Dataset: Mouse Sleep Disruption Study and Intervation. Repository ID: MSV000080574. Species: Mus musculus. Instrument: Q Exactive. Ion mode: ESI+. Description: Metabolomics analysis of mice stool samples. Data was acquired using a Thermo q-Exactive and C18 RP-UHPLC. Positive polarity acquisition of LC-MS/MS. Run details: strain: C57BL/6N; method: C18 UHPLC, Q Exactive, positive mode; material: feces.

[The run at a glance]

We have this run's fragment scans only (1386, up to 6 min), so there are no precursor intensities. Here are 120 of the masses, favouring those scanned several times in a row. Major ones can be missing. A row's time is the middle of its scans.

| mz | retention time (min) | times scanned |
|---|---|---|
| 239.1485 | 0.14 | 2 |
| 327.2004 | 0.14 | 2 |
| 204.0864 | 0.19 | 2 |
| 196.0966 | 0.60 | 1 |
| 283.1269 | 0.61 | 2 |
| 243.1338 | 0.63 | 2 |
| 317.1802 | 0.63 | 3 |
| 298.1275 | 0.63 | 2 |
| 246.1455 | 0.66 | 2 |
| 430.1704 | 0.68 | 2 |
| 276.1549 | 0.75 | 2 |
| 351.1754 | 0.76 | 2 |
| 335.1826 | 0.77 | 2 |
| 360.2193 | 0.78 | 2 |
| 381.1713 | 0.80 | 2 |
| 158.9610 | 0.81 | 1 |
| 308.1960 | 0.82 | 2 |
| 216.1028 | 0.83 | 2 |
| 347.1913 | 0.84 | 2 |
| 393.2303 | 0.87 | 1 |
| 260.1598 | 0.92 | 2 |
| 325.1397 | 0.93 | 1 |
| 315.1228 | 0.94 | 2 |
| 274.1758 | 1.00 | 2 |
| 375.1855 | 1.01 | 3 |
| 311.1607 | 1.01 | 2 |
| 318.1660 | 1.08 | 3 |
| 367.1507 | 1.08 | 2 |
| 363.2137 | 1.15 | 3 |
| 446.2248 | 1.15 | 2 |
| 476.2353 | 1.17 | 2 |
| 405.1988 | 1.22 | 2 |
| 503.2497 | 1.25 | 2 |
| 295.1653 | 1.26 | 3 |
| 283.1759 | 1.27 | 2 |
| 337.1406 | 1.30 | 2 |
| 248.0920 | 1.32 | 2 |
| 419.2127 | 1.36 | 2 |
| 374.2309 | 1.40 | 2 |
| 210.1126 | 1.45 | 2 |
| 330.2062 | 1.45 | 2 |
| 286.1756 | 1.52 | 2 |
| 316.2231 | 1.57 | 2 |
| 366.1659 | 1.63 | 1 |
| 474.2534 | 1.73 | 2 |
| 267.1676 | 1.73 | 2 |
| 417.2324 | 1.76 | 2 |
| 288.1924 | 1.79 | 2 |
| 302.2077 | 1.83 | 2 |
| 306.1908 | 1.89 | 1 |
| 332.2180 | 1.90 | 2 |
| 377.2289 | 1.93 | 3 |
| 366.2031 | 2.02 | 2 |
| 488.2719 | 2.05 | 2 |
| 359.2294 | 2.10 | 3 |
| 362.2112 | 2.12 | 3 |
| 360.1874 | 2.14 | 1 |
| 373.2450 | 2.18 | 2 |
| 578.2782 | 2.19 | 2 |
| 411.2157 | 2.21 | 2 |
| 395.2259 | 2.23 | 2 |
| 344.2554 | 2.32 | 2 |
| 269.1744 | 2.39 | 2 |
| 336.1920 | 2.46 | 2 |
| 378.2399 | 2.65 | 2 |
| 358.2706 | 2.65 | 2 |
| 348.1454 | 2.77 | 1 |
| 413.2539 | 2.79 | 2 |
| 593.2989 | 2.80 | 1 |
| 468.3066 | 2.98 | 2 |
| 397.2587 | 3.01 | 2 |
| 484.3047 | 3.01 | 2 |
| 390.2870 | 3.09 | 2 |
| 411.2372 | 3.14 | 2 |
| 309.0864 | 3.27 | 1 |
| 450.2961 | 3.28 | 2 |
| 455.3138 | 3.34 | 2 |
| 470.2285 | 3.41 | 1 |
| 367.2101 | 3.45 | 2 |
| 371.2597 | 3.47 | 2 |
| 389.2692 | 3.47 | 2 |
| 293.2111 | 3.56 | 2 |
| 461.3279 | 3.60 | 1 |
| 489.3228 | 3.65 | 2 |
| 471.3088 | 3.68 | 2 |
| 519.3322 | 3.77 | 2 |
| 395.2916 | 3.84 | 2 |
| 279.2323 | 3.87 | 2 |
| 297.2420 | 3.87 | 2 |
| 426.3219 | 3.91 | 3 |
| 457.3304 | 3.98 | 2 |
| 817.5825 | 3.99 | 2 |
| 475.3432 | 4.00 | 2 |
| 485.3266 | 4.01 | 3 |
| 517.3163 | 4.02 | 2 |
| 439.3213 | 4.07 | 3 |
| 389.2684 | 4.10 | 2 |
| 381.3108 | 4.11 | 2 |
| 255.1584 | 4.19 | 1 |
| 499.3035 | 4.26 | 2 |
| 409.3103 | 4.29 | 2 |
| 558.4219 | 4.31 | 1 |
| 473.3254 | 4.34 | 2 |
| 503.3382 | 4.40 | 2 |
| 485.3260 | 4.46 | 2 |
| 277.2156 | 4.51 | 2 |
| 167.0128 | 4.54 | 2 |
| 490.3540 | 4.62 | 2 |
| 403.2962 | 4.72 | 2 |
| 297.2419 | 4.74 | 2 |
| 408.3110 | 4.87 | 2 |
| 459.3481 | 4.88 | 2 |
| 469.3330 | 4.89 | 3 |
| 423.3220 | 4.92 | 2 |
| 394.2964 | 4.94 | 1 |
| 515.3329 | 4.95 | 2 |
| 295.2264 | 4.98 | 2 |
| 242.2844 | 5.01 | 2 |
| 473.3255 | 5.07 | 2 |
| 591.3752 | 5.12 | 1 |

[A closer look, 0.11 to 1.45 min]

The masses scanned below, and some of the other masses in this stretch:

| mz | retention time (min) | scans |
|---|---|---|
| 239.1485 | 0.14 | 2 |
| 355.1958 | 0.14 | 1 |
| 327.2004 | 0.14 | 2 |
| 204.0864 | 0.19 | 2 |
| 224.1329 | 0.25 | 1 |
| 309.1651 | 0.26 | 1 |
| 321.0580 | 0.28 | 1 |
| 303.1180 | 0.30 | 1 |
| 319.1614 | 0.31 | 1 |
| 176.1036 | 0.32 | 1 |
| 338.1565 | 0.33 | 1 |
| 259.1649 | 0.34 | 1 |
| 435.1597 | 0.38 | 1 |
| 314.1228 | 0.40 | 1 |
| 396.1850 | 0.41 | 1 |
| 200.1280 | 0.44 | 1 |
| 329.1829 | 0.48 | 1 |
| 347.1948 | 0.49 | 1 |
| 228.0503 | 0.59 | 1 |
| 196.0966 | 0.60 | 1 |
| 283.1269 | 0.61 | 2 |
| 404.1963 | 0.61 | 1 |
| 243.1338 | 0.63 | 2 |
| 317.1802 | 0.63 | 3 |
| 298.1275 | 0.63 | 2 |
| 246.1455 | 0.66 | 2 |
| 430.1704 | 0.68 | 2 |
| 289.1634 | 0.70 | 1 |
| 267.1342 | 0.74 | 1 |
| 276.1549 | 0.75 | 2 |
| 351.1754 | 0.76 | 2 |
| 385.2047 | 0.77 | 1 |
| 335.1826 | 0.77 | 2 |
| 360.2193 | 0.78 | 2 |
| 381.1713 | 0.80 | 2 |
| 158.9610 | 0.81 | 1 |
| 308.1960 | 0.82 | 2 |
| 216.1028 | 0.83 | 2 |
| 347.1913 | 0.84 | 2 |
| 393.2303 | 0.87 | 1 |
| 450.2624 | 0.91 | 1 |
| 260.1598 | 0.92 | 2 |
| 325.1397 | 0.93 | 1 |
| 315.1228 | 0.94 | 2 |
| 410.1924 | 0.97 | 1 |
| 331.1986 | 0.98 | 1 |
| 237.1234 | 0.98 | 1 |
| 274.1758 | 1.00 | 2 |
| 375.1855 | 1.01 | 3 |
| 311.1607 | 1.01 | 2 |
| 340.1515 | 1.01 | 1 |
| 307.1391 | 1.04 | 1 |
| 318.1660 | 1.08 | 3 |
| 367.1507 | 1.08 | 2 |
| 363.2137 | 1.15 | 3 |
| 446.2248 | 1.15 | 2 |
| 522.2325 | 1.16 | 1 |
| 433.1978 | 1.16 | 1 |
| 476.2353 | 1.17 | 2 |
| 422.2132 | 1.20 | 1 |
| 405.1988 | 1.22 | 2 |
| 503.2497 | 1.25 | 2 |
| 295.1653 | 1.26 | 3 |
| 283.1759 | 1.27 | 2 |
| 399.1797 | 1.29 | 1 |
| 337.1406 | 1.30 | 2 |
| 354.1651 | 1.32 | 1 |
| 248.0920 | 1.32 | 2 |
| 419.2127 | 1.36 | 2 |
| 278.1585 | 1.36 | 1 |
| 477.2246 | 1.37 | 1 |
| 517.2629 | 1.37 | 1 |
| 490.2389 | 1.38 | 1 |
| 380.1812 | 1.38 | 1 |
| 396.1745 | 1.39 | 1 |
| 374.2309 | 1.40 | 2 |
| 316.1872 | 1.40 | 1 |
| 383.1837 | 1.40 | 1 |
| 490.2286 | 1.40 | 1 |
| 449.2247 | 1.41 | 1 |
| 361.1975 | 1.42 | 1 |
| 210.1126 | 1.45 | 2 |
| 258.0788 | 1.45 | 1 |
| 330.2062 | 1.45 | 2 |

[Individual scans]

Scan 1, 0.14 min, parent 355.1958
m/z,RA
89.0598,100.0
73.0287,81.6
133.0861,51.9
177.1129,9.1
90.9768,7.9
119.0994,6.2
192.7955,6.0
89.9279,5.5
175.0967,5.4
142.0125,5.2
C15H31O9+; most likely C15H30O9 as [M+H]+. No structure assigned. (p = 0.97). Likely class: Carboxylic acids and derivatives.
Ranked candidates for C15H30O9 [M+H]+: O=COCCOCCOCCOCCOCCOCCOCCO (in silico) 22%; other 78%
Annotated peaks: 73.0287 C3H5O2+; 89.0598 C4H9O2+; 133.0861 C6H13O3+; 175.0967 C8H15O4+ loss of C7H16O5; 177.1129 C8H17O4+ loss of C7H14O5

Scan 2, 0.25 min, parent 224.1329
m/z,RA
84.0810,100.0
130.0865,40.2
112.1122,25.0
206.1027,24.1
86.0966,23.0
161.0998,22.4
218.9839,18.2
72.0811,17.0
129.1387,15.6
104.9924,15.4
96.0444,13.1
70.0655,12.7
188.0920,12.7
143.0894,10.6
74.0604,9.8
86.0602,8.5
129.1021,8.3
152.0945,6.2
Low-mass fragments fit 86.0966 C5H12N+, 74.0604 C3H8NO+, 72.0811 C4H10N+. Possible markers: 86.0966 (leucine or isoleucine immonium). Tentative formulas, best first: C9H22NO3S+ 0.12. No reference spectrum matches.

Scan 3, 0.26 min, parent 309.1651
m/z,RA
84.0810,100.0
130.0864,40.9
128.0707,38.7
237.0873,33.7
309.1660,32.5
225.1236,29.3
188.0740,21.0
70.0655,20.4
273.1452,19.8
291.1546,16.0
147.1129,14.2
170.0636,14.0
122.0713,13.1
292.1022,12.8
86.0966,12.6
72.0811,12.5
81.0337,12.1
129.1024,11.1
C12H25N2O7+; most likely C12H24N2O7 as [M+H]+. No structure assigned. (p = 0.93).
Ranked candidates for C12H24N2O7 [M+H]+: fructosyl-lysine, NC(CCCCNCC(=O)C(O)C(O)C(O)CO)C(=O)O 35%; NC(CCCCNCC1(O)OCC(O)C(O)C1O)C(=O)O 8%; NCCCCC(NCC(=O)C(O)C(O)C(O)CO)C(=O)O 5%; e-Fructoselysine, NC(CCCCNCC1(O)OC(CO)C(O)C1O)C(=O)O 5%; NCCCCC(NCC1(O)OC(CO)C(O)C1O)C(=O)O 4%; other 43%
Annotated peaks: 70.0655 C4H8N+; 72.0811 C4H10N+; 81.0337 C5H5O+; 84.0810 C5H10N+; 86.0966 C5H12N+; 128.0707 C6H10NO2+ loss of C6H15NO5; 147.1129 C6H15N2O2+ loss of C6H10O5; 225.1236 C11H17N2O3+; 273.1452 C12H21N2O5+ loss of 2 H2O; 291.1546 C12H23N2O6+ loss of H2O; 309.1660 C12H25N2O7+ precursor

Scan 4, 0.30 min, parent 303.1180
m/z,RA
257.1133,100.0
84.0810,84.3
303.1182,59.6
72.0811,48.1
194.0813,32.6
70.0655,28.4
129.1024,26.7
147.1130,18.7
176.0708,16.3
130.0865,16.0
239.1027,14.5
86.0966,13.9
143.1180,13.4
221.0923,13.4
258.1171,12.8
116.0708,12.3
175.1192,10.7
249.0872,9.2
C12H19N2O7+; most likely C12H18N2O7 as [M+H]+. No structure assigned. (p = 0.84). Likely class: Carboxylic acids and derivatives.
Annotated peaks: 70.0655 C4H8N+; 72.0811 C4H10N+; 84.0810 C5H10N+; 86.0966 C5H12N+; 116.0708 C5H10NO2+ loss of C7H9NO5; 143.1180 C7H15N2O+ loss of C5H4O6; 147.1130 C6H15N2O2+ loss of C6H4O5; 176.0708 C10H10NO2+; 194.0813 C10H12NO3+ loss of C2H7NO4; 221.0923 C11H13N2O3+; 239.1027 C11H15N2O4+ loss of CH2O2 + H2O; 249.0872 C12H13N2O4+ loss of 3 H2O; 257.1133 C11H17N2O5+ loss of CH2O2; 303.1182 C12H19N2O7+ precursor

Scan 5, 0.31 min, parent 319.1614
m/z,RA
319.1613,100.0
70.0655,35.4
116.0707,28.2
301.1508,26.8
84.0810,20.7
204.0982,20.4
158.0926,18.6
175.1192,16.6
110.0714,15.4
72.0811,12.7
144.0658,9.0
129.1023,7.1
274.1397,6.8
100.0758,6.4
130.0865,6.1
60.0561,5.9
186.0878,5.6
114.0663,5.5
C12H23N4O6+; most likely C12H22N4O6 as [M+H]+. No structure assigned. (p = 0.74).
Annotated peaks: 70.0655 C4H8N+; 72.0811 C4H10N+; 84.0810 C5H10N+; 100.0758 C5H10NO+; 110.0714 C5H8N3+; 114.0663 C4H8N3O+; 116.0707 C5H10NO2+; 144.0658 C6H10NO3+ loss of C6H13N3O3; 158.0926 C6H12N3O2+ loss of C6H11NO4; 175.1192 C6H15N4O2+ loss of C6H8O4; 186.0878 C7H12N3O3+ loss of C5H11NO3; 204.0982 C7H14N3O4+ loss of C5H9NO2; 274.1397 C11H20N3O5+ loss of CH3NO; 301.1508 C12H21N4O5+ loss of H2O; 319.1613 C12H23N4O6+ precursor

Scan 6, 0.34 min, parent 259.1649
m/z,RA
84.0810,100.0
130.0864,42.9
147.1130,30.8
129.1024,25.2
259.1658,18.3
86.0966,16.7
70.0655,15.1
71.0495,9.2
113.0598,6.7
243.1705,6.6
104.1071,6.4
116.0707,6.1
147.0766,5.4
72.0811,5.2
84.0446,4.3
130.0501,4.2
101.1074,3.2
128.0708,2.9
C12H23N2O4+; most likely C12H22N2O4 as [M+H]+. No structure assigned. (p = 0.97). Likely class: Carboxylic acids and derivatives.
Ranked candidates for C12H22N2O4 [M+H]+: CC(=O)CCCC(=O)NC(CCCCN)C(=O)O (in silico) 5%; CCCC(=O)CC(=O)NC(CCCCN)C(=O)O (in silico) 5%; other 90%
Annotated peaks: 70.0655 C4H8N+ loss of C8H15NO4; 71.0495 C4H7O+ loss of C8H16N2O3; 72.0811 C4H10N+ loss of C8H13NO4; 84.0446 C4H6NO+ loss of C8H17NO3; 84.0810 C5H10N+ loss of C7H13NO4; 86.0966 C5H12N+ loss of C7H11NO4; 104.1071 C5H14NO+ loss of C7H9NO3; 113.0598 C6H9O2+ loss of C6H14N2O2; 116.0707 C5H10NO2+ loss of C7H13NO2; 130.0501 C5H8NO3+ loss of C7H15NO; 147.0766 C5H11N2O3+ loss of C7H12O; 147.1130 C6H15N2O2+ loss of C6H8O2; 259.1658 C12H23N2O4+ precursor

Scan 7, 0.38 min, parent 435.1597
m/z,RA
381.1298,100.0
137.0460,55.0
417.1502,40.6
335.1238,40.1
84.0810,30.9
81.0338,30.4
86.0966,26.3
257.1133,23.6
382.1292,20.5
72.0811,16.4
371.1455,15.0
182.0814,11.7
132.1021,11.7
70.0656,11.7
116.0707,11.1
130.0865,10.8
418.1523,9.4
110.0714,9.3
Neutral losses: H2O to 417.1502, 3 H2O to 381.1298, CH2O2 + H2O to 371.1455. Low-mass fragments fit 116.0707 C5H10NO2+, 86.0966 C5H12N+, 84.0810 C5H10N+, 72.0811 C4H10N+, 70.0656 C4H8N+. Possible markers: 86.0966 (leucine or isoleucine immonium), 84.0810 (lysine or pipecolate immonium). No confident formula. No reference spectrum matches.

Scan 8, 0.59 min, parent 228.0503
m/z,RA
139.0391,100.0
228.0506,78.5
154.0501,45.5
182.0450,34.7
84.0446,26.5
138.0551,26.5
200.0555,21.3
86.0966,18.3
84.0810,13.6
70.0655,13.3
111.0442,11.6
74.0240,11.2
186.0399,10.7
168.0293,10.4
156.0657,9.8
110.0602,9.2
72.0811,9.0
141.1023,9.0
C9H10NO6+; most likely C9H9NO6 as [M+H]+. No structure assigned. (p = 0.74).
Annotated peaks: 74.0240 C2H4NO2+ loss of C7H6O4; 84.0446 C4H6NO+ loss of C5H4O5; 110.0602 C6H8NO+ loss of C3H2O5; 111.0442 C6H7O2+ loss of C3H3NO4; 138.0551 C7H8NO2+ loss of C2H2O4; 139.0391 C7H7O3+ loss of C2H3NO3; 154.0501 C7H8NO3+ loss of C2H2O3; 156.0657 C7H10NO3+ loss of C2O3; 168.0293 C7H6NO4+ loss of C2H4O2; 182.0450 C8H8NO4+ loss of CH2O2; 186.0399 C7H8NO5+ loss of C2H2O; 200.0555 C8H10NO5+ loss of CO; 228.0506 C9H10NO6+ precursor

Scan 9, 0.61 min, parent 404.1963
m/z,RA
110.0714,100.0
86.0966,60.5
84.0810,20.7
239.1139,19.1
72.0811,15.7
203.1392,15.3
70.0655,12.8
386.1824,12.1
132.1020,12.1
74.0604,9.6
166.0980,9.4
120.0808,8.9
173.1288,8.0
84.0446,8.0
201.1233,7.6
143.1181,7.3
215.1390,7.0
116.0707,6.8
Tentatively CC(O)C(NC(=O)C(N)Cc1cnc[nH]1)C(=O)NC(Cc1ccccc1)C(=O)O or a related isomer (C19H25N5O5, [M+H]+). (p = 0.62).
Annotated peaks: 70.0655 C4H8N+; 72.0811 C4H10N+; 74.0604 C3H8NO+; 84.0446 C4H6NO+; 84.0810 C5H10N+; 86.0966 C5H12N+; 110.0714 C5H8N3+; 116.0707 C5H10NO2+; 132.1020 C6H14NO2+; 143.1181 C7H15N2O+; 166.0980 C8H12N3O+; 173.1288 C8H17N2O2+; 201.1233 C9H17N2O3+; 203.1392 C9H19N2O3+; 215.1390 C10H19N2O3+ loss of C9H7N3O2; 239.1139 C10H15N4O3+ loss of C9H11NO2; 386.1824 C19H24N5O4+ loss of H2O

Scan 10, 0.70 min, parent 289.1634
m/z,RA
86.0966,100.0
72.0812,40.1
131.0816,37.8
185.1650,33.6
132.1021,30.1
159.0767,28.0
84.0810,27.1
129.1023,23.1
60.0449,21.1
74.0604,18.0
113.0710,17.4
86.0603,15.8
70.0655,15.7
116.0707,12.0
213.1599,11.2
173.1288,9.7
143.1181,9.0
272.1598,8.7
Low-mass fragments fit 131.0816 C5H11N2O2+, 116.0707 C5H10NO2+, 113.0710 C5H9N2O+, 86.0966 C5H12N+, 86.0603 C4H8NO+, 84.0810 C5H10N+, 74.0604 C3H8NO+, 72.0812 C4H10N+, 70.0655 C4H8N+, 60.0449 C2H6NO+. Possible markers: 86.0966 (leucine or isoleucine immonium), 84.0810 (lysine or pipecolate immonium), 70.0655 (proline immonium). No confident formula. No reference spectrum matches.

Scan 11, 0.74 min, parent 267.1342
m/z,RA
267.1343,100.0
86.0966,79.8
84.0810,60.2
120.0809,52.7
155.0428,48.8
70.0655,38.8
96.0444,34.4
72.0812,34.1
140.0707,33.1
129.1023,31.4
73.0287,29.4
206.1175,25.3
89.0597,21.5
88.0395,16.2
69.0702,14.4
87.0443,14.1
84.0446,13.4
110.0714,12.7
Best ion formula, uncertain: C13H19N2O4+. (p = 0.53).
Annotated peaks: 69.0702 C5H9+ loss of C8H10N2O4; 70.0655 C4H8N+ loss of C9H11NO4; 72.0812 C4H10N+ loss of C9H9NO4; 73.0287 C3H5O2+ loss of C10H14N2O2; 84.0446 C4H6NO+ loss of C9H13NO3; 84.0810 C5H10N+ loss of C8H9NO4; 86.0966 C5H12N+ loss of C8H7NO4; 87.0443 C4H7O2+ loss of C9H12N2O2; 88.0395 C3H6NO2+ loss of C10H13NO2; 89.0597 C4H9O2+ loss of C9H10N2O2; 96.0444 C5H6NO+ loss of C8H13NO3; 140.0707 C7H10NO2+ loss of C6H9NO2; 206.1175 C12H16NO2+ loss of CH3NO2; 267.1343 C13H19N2O4+ precursor

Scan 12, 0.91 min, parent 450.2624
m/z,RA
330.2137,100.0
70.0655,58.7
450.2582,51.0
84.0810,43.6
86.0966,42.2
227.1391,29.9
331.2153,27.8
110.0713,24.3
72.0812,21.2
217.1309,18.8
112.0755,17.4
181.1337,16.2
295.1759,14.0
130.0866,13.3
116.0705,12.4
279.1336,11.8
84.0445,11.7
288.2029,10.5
Low-mass fragments fit 116.0705 C5H10NO2+, 86.0966 C5H12N+, 84.0810 C5H10N+, 84.0445 C4H6NO+, 72.0812 C4H10N+, 70.0655 C4H8N+. Possible markers: 86.0966 (leucine or isoleucine immonium), 84.0810 (lysine or pipecolate immonium), 70.0655 (proline immonium). No confident formula. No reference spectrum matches.

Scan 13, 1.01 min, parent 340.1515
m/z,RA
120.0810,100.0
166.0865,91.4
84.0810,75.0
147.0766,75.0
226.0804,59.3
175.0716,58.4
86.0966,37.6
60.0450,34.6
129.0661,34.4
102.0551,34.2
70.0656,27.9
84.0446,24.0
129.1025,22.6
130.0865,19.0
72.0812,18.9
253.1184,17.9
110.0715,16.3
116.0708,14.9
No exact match. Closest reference: Glu-Val-Phe, CC(C)C(NC(=O)C(N)CCC(=O)O)C(=O)NC(Cc1ccccc1)C(=O)O ([M+H]+ 394.1973), shifted by -54.0470 (-C4H6). Formula C15H21N3O6, [M+H]+. The link is tentative.
Annotated peaks: 60.0450 C2H6NO+; 70.0656 C4H8N+; 72.0812 C4H10N+; 84.0446 C4H6NO+; 84.0810 C5H10N+; 86.0966 C5H12N+; 102.0551 C4H8NO2+; 110.0715 C5H8N3+; 116.0708 C5H10NO2+; 129.0661 C5H9N2O2+; 147.0766 C5H11N2O3+ loss of C10H11NO3; 166.0865 C9H12NO2+ loss of C6H10N2O4; 175.0716 C6H11N2O4+ loss of C9H11NO2

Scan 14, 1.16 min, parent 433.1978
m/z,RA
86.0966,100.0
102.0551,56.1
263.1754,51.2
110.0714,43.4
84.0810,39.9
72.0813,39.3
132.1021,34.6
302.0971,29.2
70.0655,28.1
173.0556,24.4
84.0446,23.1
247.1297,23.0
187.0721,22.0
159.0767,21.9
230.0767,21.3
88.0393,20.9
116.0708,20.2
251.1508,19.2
Low-mass fragments fit 173.0556 C6H9N2O4+, 116.0708 C5H10NO2+, 102.0551 C4H8NO2+, 88.0393 C3H6NO2+, 86.0966 C5H12N+, 84.0810 C5H10N+, 84.0446 C4H6NO+, 72.0813 C4H10N+, 70.0655 C4H8N+. Possible markers: 86.0966 (leucine or isoleucine immonium), 84.0810 (lysine or pipecolate immonium), 84.0446 (glutamate or glutamine fragment). No confident formula. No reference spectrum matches.

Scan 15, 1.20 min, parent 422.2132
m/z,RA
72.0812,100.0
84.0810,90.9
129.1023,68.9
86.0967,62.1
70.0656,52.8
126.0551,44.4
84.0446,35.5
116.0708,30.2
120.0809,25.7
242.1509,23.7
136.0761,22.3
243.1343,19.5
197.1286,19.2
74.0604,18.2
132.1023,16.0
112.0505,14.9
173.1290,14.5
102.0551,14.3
The ion is C17H32N3O9+. Another ion of the same compound would help confirm this. (p = 0.91).
Annotated peaks: 70.0656 C4H8N+; 72.0812 C4H10N+; 74.0604 C3H8NO+; 84.0446 C4H6NO+; 84.0810 C5H10N+; 86.0967 C5H12N+; 102.0551 C4H8NO2+; 112.0505 C4H6N3O+; 116.0708 C5H10NO2+; 126.0551 C6H8NO2+; 132.1023 C6H14NO2+; 136.0761 C8H10NO+; 173.1290 C8H17N2O2+; 197.1286 C10H17N2O2+; 242.1509 C11H20N3O3+ loss of C6H12O6; 243.1343 C11H19N2O4+ loss of C6H13NO5

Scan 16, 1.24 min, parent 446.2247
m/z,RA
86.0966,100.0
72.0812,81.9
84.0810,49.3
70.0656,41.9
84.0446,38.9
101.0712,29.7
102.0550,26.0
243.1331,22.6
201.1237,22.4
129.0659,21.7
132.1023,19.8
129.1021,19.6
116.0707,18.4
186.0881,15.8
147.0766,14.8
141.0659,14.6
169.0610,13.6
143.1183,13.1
C18H32N5O8+; most likely C18H31N5O8 as [M+H]+. No structure assigned. (p = 0.91).
Annotated peaks: 70.0656 C4H8N+; 72.0812 C4H10N+; 84.0446 C4H6NO+; 84.0810 C5H10N+; 86.0966 C5H12N+; 101.0712 C4H9N2O+; 102.0550 C4H8NO2+; 116.0707 C5H10NO2+; 129.0659 C5H9N2O2+; 132.1023 C6H14NO2+; 141.0659 C6H9N2O2+; 143.1183 C7H15N2O+; 147.0766 C5H11N2O3+; 169.0610 C7H9N2O3+; 186.0881 C7H12N3O3+; 201.1237 C9H17N2O3+

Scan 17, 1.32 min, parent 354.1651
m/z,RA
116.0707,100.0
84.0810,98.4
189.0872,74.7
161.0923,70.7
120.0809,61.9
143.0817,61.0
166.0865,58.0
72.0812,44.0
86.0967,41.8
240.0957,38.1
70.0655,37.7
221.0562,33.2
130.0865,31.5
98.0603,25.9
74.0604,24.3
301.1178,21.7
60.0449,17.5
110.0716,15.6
[M+H]+ of C16H23N3O6; probably Ser-Thr-Phe, CC(O)C(NC(=O)C(N)CO)C(=O)NC(Cc1ccccc1)C(=O)O or a near isomer. (p = 0.72).
Annotated peaks: 60.0449 C2H6NO+; 70.0655 C4H8N+; 72.0812 C4H10N+; 74.0604 C3H8NO+; 84.0810 C5H10N+; 86.0967 C5H12N+; 98.0603 C5H8NO+; 110.0716 C5H8N3+; 116.0707 C5H10NO2+; 143.0817 C6H11N2O2+; 161.0923 C6H13N2O3+ loss of C10H11NO3; 166.0865 C9H12NO2+ loss of C7H12N2O4; 189.0872 C7H13N2O4+ loss of C9H11NO2; 221.0562 C10H9N2O4+ loss of C6H15NO2; 301.1178 C16H17N2O4+ loss of 2 H2O + NH3

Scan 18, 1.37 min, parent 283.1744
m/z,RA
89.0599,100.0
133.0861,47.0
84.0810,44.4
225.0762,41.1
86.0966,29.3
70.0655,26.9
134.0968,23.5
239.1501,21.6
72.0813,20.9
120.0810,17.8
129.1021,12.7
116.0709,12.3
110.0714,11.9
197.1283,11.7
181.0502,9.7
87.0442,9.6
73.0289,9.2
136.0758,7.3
Low-mass fragments fit 116.0709 C5H10NO2+, 89.0599 C4H9O2+, 87.0442 C4H7O2+, 86.0966 C5H12N+, 84.0810 C5H10N+, 73.0289 C3H5O2+, 72.0813 C4H10N+, 70.0655 C4H8N+. Possible markers: 89.0599 (polyethylene glycol unit), 86.0966 (leucine or isoleucine immonium), 84.0810 (lysine or pipecolate immonium). No confident formula. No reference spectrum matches.

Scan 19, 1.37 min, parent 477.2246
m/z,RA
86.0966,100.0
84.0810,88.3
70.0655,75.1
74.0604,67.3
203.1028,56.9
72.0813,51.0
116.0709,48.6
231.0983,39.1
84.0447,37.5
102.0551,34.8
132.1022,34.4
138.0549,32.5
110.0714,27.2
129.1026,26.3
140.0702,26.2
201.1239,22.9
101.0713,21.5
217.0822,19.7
Low-mass fragments fit 116.0709 C5H10NO2+, 102.0551 C4H8NO2+, 101.0713 C4H9N2O+, 86.0966 C5H12N+, 84.0810 C5H10N+, 84.0447 C4H6NO+, 74.0604 C3H8NO+, 72.0813 C4H10N+, 70.0655 C4H8N+. Possible markers: 86.0966 (leucine or isoleucine immonium), 84.0810 (lysine or pipecolate immonium), 84.0447 (glutamate or glutamine fragment). No confident formula. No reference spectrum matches.

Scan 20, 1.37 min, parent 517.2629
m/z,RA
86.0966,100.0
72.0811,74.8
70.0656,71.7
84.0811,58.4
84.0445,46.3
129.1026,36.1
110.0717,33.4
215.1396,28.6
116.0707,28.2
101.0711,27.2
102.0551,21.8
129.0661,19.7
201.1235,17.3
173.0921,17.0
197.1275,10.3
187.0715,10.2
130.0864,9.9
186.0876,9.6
Low-mass fragments fit 173.0921 C7H13N2O3+, 116.0707 C5H10NO2+, 102.0551 C4H8NO2+, 101.0711 C4H9N2O+, 86.0966 C5H12N+, 84.0811 C5H10N+, 84.0445 C4H6NO+, 72.0811 C4H10N+, 70.0656 C4H8N+. Possible markers: 86.0966 (leucine or isoleucine immonium), 84.0811 (lysine or pipecolate immonium), 84.0445 (glutamate or glutamine fragment). No confident formula. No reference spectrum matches.

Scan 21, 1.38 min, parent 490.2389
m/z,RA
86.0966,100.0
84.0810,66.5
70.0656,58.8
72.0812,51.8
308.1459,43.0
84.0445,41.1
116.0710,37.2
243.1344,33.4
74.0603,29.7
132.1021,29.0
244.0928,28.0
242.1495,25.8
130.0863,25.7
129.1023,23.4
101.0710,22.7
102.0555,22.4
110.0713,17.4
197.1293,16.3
Low-mass fragments fit 116.0710 C5H10NO2+, 102.0555 C4H8NO2+, 101.0710 C4H9N2O+, 86.0966 C5H12N+, 84.0810 C5H10N+, 84.0445 C4H6NO+, 74.0603 C3H8NO+, 72.0812 C4H10N+, 70.0656 C4H8N+. Possible markers: 86.0966 (leucine or isoleucine immonium), 84.0810 (lysine or pipecolate immonium), 84.0445 (glutamate or glutamine fragment). Tentative formulas, best first: C21H36N3O10+ 0.09. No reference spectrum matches.

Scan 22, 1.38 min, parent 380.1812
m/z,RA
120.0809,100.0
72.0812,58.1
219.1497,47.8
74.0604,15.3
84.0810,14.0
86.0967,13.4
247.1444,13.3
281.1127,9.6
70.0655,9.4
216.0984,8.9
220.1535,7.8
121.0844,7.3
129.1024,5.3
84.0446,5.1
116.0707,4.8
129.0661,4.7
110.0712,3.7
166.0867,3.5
Tentatively Val-Phe-Asp, CC(C)C(N)C(=O)NC(Cc1ccccc1)C(=O)NC(CC(=O)O)C(=O)O or a related isomer (C18H25N3O6, [M+H]+). (p = 0.70).
Annotated peaks: 70.0655 C4H8N+; 72.0812 C4H10N+; 74.0604 C3H8NO+; 84.0446 C4H6NO+; 84.0810 C5H10N+; 86.0967 C5H12N+; 116.0707 C5H10NO2+; 129.0661 C5H9N2O2+; 216.0984 C8H14N3O4+ loss of C10H12O2; 219.1497 C13H19N2O+ loss of C5H7NO5; 247.1444 C14H19N2O2+ loss of C4H7NO4; 281.1127 C13H17N2O5+ loss of C5H9NO

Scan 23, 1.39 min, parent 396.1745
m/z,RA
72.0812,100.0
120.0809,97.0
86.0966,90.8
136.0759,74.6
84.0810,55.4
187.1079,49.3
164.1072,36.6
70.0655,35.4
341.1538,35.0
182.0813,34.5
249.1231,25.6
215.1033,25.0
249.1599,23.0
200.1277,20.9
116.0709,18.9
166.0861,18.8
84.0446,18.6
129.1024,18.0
C18H26N3O7+; most likely C18H25N3O7 as [M+H]+. No structure assigned. This scan alone may not settle the call. (p = 0.92).
Ranked candidates for C18H25N3O7 [M+H]+: Val-Asp-Tyr, CC(C)C(N)C(=O)NC(CC(=O)O)C(=O)NC(Cc1ccc(O)cc1)C(=O)O 44%; other 56%
Annotated peaks: 70.0655 C4H8N+; 72.0812 C4H10N+; 84.0446 C4H6NO+; 84.0810 C5H10N+; 86.0966 C5H12N+; 116.0709 C5H10NO2+; 136.0759 C8H10NO+; 164.1072 C10H14NO+; 166.0861 C9H12NO2+; 182.0813 C9H12NO3+; 187.1079 C8H15N2O3+; 200.1277 C10H18NO3+ loss of C8H8N2O4; 215.1033 C9H15N2O4+ loss of C9H11NO3; 249.1231 C13H17N2O3+ loss of C5H9NO4; 249.1599 C14H21N2O2+ loss of C4H5NO5

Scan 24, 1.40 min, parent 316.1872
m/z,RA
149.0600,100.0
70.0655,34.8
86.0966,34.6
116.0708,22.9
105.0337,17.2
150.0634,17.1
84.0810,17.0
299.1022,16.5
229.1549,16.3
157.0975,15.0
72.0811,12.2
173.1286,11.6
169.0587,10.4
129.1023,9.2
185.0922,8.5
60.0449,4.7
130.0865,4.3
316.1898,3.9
Tentatively Ser-Pro-Ile, CCC(C)C(NC(=O)C1CCCN1C(=O)C(N)CO)C(=O)O or a related isomer (C14H25N3O5, [M+H]+). (p = 0.51).
Ranked candidates for C14H25N3O5 [M+H]+: Ser-Pro-Ile, CCC(C)C(NC(=O)C1CCCN1C(=O)C(N)CO)C(=O)O 14%; other 86%
Annotated peaks: 60.0449 C2H6NO+; 70.0655 C4H8N+; 72.0811 C4H10N+; 84.0810 C5H10N+; 86.0966 C5H12N+; 105.0337 C7H5O+; 116.0708 C5H10NO2+; 149.0600 C9H9O2+; 157.0975 C7H13N2O2+ loss of C7H13NO3; 173.1286 C8H17N2O2+ loss of C6H9NO3; 185.0922 C8H13N2O3+ loss of C6H13NO2; 229.1549 C11H21N2O3+ loss of C3H5NO2; 316.1898 C14H26N3O5+ precursor

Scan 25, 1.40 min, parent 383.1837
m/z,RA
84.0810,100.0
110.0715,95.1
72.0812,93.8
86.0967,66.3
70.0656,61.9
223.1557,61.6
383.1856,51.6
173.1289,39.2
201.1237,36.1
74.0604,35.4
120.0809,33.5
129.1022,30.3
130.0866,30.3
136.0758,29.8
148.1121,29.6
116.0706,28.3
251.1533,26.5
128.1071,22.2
Low-mass fragments fit 148.1121 C10H14N+, 116.0706 C5H10NO2+, 86.0967 C5H12N+, 84.0810 C5H10N+, 74.0604 C3H8NO+, 72.0812 C4H10N+, 70.0656 C4H8N+. Possible markers: 86.0967 (leucine or isoleucine immonium), 84.0810 (lysine or pipecolate immonium), 70.0656 (proline immonium). No confident formula. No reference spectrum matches.

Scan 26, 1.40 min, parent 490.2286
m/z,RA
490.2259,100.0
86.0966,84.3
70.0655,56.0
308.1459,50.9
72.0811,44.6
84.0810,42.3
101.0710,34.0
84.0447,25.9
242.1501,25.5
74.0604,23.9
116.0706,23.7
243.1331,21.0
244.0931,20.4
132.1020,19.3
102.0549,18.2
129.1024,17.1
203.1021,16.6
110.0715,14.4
Best ion formula, uncertain: C21H33N5NaO7+. Another ion of the same compound would help confirm this. (p = 0.72).
Annotated peaks: 70.0655 C4H8N+; 72.0811 C4H10N+; 74.0604 C3H8NO+; 84.0447 C4H6NO+; 84.0810 C5H10N+; 86.0966 C5H12N+; 101.0710 C4H9N2O+; 102.0549 C4H8NO2+; 110.0715 C5H8N3+; 116.0706 C5H10NO2+; 132.1020 C6H14NO2+; 203.1021 C8H15N2O4+; 242.1501 C11H20N3O3+; 244.0931 C9H14N3O5+; 490.2259 C21H33N5NaO7+ precursor

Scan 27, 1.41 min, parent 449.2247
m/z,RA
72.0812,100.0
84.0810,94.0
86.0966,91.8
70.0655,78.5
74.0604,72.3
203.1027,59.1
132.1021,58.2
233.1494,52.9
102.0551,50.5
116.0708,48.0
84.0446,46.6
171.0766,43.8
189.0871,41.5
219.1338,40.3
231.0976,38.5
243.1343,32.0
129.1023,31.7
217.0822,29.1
Best ion formula, uncertain: C18H33N4O9+. (p = 0.56).
Annotated peaks: 70.0655 C4H8N+; 72.0812 C4H10N+; 74.0604 C3H8NO+; 84.0446 C4H6NO+; 84.0810 C5H10N+; 86.0966 C5H12N+; 102.0551 C4H8NO2+; 116.0708 C5H10NO2+; 132.1021 C6H14NO2+; 171.0766 C7H11N2O3+; 189.0871 C7H13N2O4+; 203.1027 C8H15N2O4+; 217.0822 C8H13N2O5+; 219.1338 C9H19N2O4+; 231.0976 C9H15N2O5+; 233.1494 C10H21N2O4+; 243.1343 C11H19N2O4+

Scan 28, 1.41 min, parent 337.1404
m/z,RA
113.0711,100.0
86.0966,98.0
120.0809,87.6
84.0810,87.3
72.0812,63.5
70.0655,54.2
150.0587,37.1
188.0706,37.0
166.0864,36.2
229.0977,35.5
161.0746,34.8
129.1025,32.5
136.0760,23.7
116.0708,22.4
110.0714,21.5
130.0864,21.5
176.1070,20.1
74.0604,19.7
Elutes with scan 17, and together they fit one molecule, C16H23N3O6, as [M+H]+ there and [M+H-NH3]+ here. That would make the ion C16H21N2O6+.
Annotated peaks: 70.0655 C4H8N+; 72.0812 C4H10N+; 74.0604 C3H8NO+; 84.0810 C5H10N+; 86.0966 C5H12N+; 113.0711 C5H9N2O+; 116.0708 C5H10NO2+; 136.0760 C8H10NO+; 166.0864 C9H12NO2+ loss of C7H9NO4; 176.1070 C11H14NO+ loss of C5H7NO5; 188.0706 C11H10NO2+ loss of C5H11NO4; 229.0977 C13H13N2O2+ loss of C3H8O4

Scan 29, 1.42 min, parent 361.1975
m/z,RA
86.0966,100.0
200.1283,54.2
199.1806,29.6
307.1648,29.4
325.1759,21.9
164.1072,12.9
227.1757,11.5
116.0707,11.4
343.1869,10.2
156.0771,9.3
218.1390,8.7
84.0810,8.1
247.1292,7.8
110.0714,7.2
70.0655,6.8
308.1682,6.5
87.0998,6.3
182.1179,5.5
C16H29N2O7+; most likely C16H28N2O7 as [M+H]+. No structure assigned. (p = 0.90). Likely class: Carboxylic acids and derivatives.
Annotated peaks: 70.0655 C4H8N+; 84.0810 C5H10N+; 86.0966 C5H12N+; 116.0707 C5H10NO2+; 164.1072 C10H14NO+ loss of C6H15NO6; 182.1179 C10H16NO2+ loss of C6H13NO5; 199.1806 C11H23N2O+ loss of C5H6O6; 200.1283 C10H18NO3+ loss of C6H11NO4; 218.1390 C10H20NO4+ loss of C6H9NO3; 227.1757 C12H23N2O2+ loss of C4H6O5; 247.1292 C10H19N2O5+ loss of C6H10O2; 307.1648 C16H23N2O4+ loss of 3 H2O; 325.1759 C16H25N2O5+ loss of 2 H2O; 343.1869 C16H27N2O6+ loss of H2O

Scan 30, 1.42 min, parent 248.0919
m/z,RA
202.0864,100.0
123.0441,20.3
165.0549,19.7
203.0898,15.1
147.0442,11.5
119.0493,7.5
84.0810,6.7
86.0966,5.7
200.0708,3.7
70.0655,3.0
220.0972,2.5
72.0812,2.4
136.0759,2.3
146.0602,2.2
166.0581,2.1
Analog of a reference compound (O=C(O)C(Cc1ccc(O)cc1)Nc1ccc(O)cc1); mass difference -26.0157, -C2H2. Formula C13H13NO4, [M+H]+. Treat the relationship as a lead only.
Annotated peaks: 119.0493 C8H7O+ loss of C5H7NO3; 123.0441 C7H7O2+ loss of C6H7NO2; 147.0442 C9H7O2+ loss of C4H7NO2; 165.0549 C9H9O3+ loss of C4H5NO; 202.0864 C12H12NO2+ loss of CH2O2

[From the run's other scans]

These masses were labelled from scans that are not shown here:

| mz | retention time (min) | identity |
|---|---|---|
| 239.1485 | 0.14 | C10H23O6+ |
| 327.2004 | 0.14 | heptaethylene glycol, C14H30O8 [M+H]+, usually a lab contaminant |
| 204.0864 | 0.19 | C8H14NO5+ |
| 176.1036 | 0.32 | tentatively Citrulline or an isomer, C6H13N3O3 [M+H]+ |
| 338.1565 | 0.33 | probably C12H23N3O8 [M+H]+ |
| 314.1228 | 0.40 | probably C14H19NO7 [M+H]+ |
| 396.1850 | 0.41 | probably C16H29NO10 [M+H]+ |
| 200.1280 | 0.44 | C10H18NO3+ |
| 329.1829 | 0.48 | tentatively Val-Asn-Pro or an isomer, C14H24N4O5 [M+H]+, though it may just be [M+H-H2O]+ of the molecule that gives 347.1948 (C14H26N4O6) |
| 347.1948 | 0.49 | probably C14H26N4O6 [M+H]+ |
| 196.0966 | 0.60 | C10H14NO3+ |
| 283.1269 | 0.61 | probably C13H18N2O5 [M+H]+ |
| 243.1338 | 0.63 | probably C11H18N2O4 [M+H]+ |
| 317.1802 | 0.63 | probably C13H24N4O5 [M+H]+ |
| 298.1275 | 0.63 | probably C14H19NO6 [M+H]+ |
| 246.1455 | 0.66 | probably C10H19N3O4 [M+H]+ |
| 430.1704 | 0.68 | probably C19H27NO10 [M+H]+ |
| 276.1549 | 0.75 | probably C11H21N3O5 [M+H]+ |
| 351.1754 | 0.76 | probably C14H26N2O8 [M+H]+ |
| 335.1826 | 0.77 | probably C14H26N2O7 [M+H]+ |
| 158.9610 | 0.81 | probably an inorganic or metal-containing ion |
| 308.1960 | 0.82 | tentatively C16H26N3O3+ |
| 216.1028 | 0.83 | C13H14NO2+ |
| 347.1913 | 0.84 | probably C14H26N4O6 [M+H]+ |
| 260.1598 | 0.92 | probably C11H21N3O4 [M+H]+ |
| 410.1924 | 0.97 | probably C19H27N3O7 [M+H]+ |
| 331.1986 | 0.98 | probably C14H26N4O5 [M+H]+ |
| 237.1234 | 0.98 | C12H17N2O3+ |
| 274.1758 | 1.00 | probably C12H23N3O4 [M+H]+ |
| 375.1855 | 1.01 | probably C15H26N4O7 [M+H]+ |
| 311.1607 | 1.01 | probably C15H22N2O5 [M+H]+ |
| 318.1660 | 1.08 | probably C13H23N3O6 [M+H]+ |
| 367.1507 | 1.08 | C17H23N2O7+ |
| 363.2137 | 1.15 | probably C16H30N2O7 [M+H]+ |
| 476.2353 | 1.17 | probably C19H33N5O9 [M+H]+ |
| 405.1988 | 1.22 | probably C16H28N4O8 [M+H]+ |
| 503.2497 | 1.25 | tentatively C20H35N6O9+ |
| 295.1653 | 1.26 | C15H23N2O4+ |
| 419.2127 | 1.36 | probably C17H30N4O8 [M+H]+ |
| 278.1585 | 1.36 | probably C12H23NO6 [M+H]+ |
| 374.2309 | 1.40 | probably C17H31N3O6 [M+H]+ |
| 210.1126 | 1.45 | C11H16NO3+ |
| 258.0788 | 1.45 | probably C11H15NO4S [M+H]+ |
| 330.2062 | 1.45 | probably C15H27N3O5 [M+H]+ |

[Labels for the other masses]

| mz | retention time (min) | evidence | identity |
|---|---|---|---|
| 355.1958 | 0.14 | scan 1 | probably C15H30O9 [M+H]+ |
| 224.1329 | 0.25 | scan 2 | unassigned |
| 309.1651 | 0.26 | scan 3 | probably C12H24N2O7 [M+H]+ |
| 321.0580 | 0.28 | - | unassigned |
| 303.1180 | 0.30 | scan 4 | probably C12H18N2O7 [M+H]+ |
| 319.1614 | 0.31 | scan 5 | probably C12H22N4O6 [M+H]+ |
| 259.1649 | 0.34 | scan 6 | probably C12H22N2O4 [M+H]+ |
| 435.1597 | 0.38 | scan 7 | unassigned |
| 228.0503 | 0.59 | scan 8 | probably C9H9NO6 [M+H]+ |
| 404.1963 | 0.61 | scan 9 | tentatively CC(O)C(NC(=O)C(N)Cc1cnc[nH]1)C(=O)NC(Cc1ccccc1)C(=O)O or an isomer, C19H25N5O5 [M+H]+ |
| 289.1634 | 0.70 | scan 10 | unassigned |
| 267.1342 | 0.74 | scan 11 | tentatively C13H19N2O4+ |
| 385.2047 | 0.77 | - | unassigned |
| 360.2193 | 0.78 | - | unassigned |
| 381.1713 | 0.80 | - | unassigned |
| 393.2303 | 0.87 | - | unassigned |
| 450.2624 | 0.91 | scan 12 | unassigned |
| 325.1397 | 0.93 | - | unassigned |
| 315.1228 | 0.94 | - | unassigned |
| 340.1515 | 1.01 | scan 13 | probably C15H21N3O6 [M+H]+ |
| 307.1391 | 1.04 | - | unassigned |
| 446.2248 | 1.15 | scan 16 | probably C18H31N5O8 [M+H]+ |
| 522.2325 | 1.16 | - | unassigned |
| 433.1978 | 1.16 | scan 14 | unassigned |
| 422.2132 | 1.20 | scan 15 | probably C17H32N3O9+ |
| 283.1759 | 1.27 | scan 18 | unassigned |
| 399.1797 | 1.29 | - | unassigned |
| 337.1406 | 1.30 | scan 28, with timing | probably [M+H-NH3]+ of the molecule that gives 354.1651 (likely Ser-Thr-Phe or an isomer) |
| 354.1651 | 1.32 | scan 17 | likely Ser-Thr-Phe or an isomer, C16H23N3O6 [M+H]+ |
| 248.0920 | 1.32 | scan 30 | probably C13H13NO4 [M+H]+ |
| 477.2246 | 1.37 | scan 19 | unassigned |
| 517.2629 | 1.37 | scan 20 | unassigned |
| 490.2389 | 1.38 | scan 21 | unassigned |
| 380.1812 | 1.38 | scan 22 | tentatively Val-Phe-Asp or an isomer, C18H25N3O6 [M+H]+ |
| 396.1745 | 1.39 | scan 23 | probably C18H25N3O7 [M+H]+ |
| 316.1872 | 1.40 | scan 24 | tentatively Ser-Pro-Ile or an isomer, C14H25N3O5 [M+H]+ |
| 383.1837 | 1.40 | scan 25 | unassigned |
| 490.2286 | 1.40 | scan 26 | tentatively C21H33N5NaO7+ |
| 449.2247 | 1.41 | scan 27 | tentatively C18H33N4O9+ |
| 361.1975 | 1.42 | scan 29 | probably C16H28N2O7 [M+H]+ |

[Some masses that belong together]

- At 1.32 min, 2 masses probably come from one molecule, likely Ser-Thr-Phe or an isomer (C16H23N3O6): 354.1651 [M+H]+ and 337.1406 [M+H-NH3]+.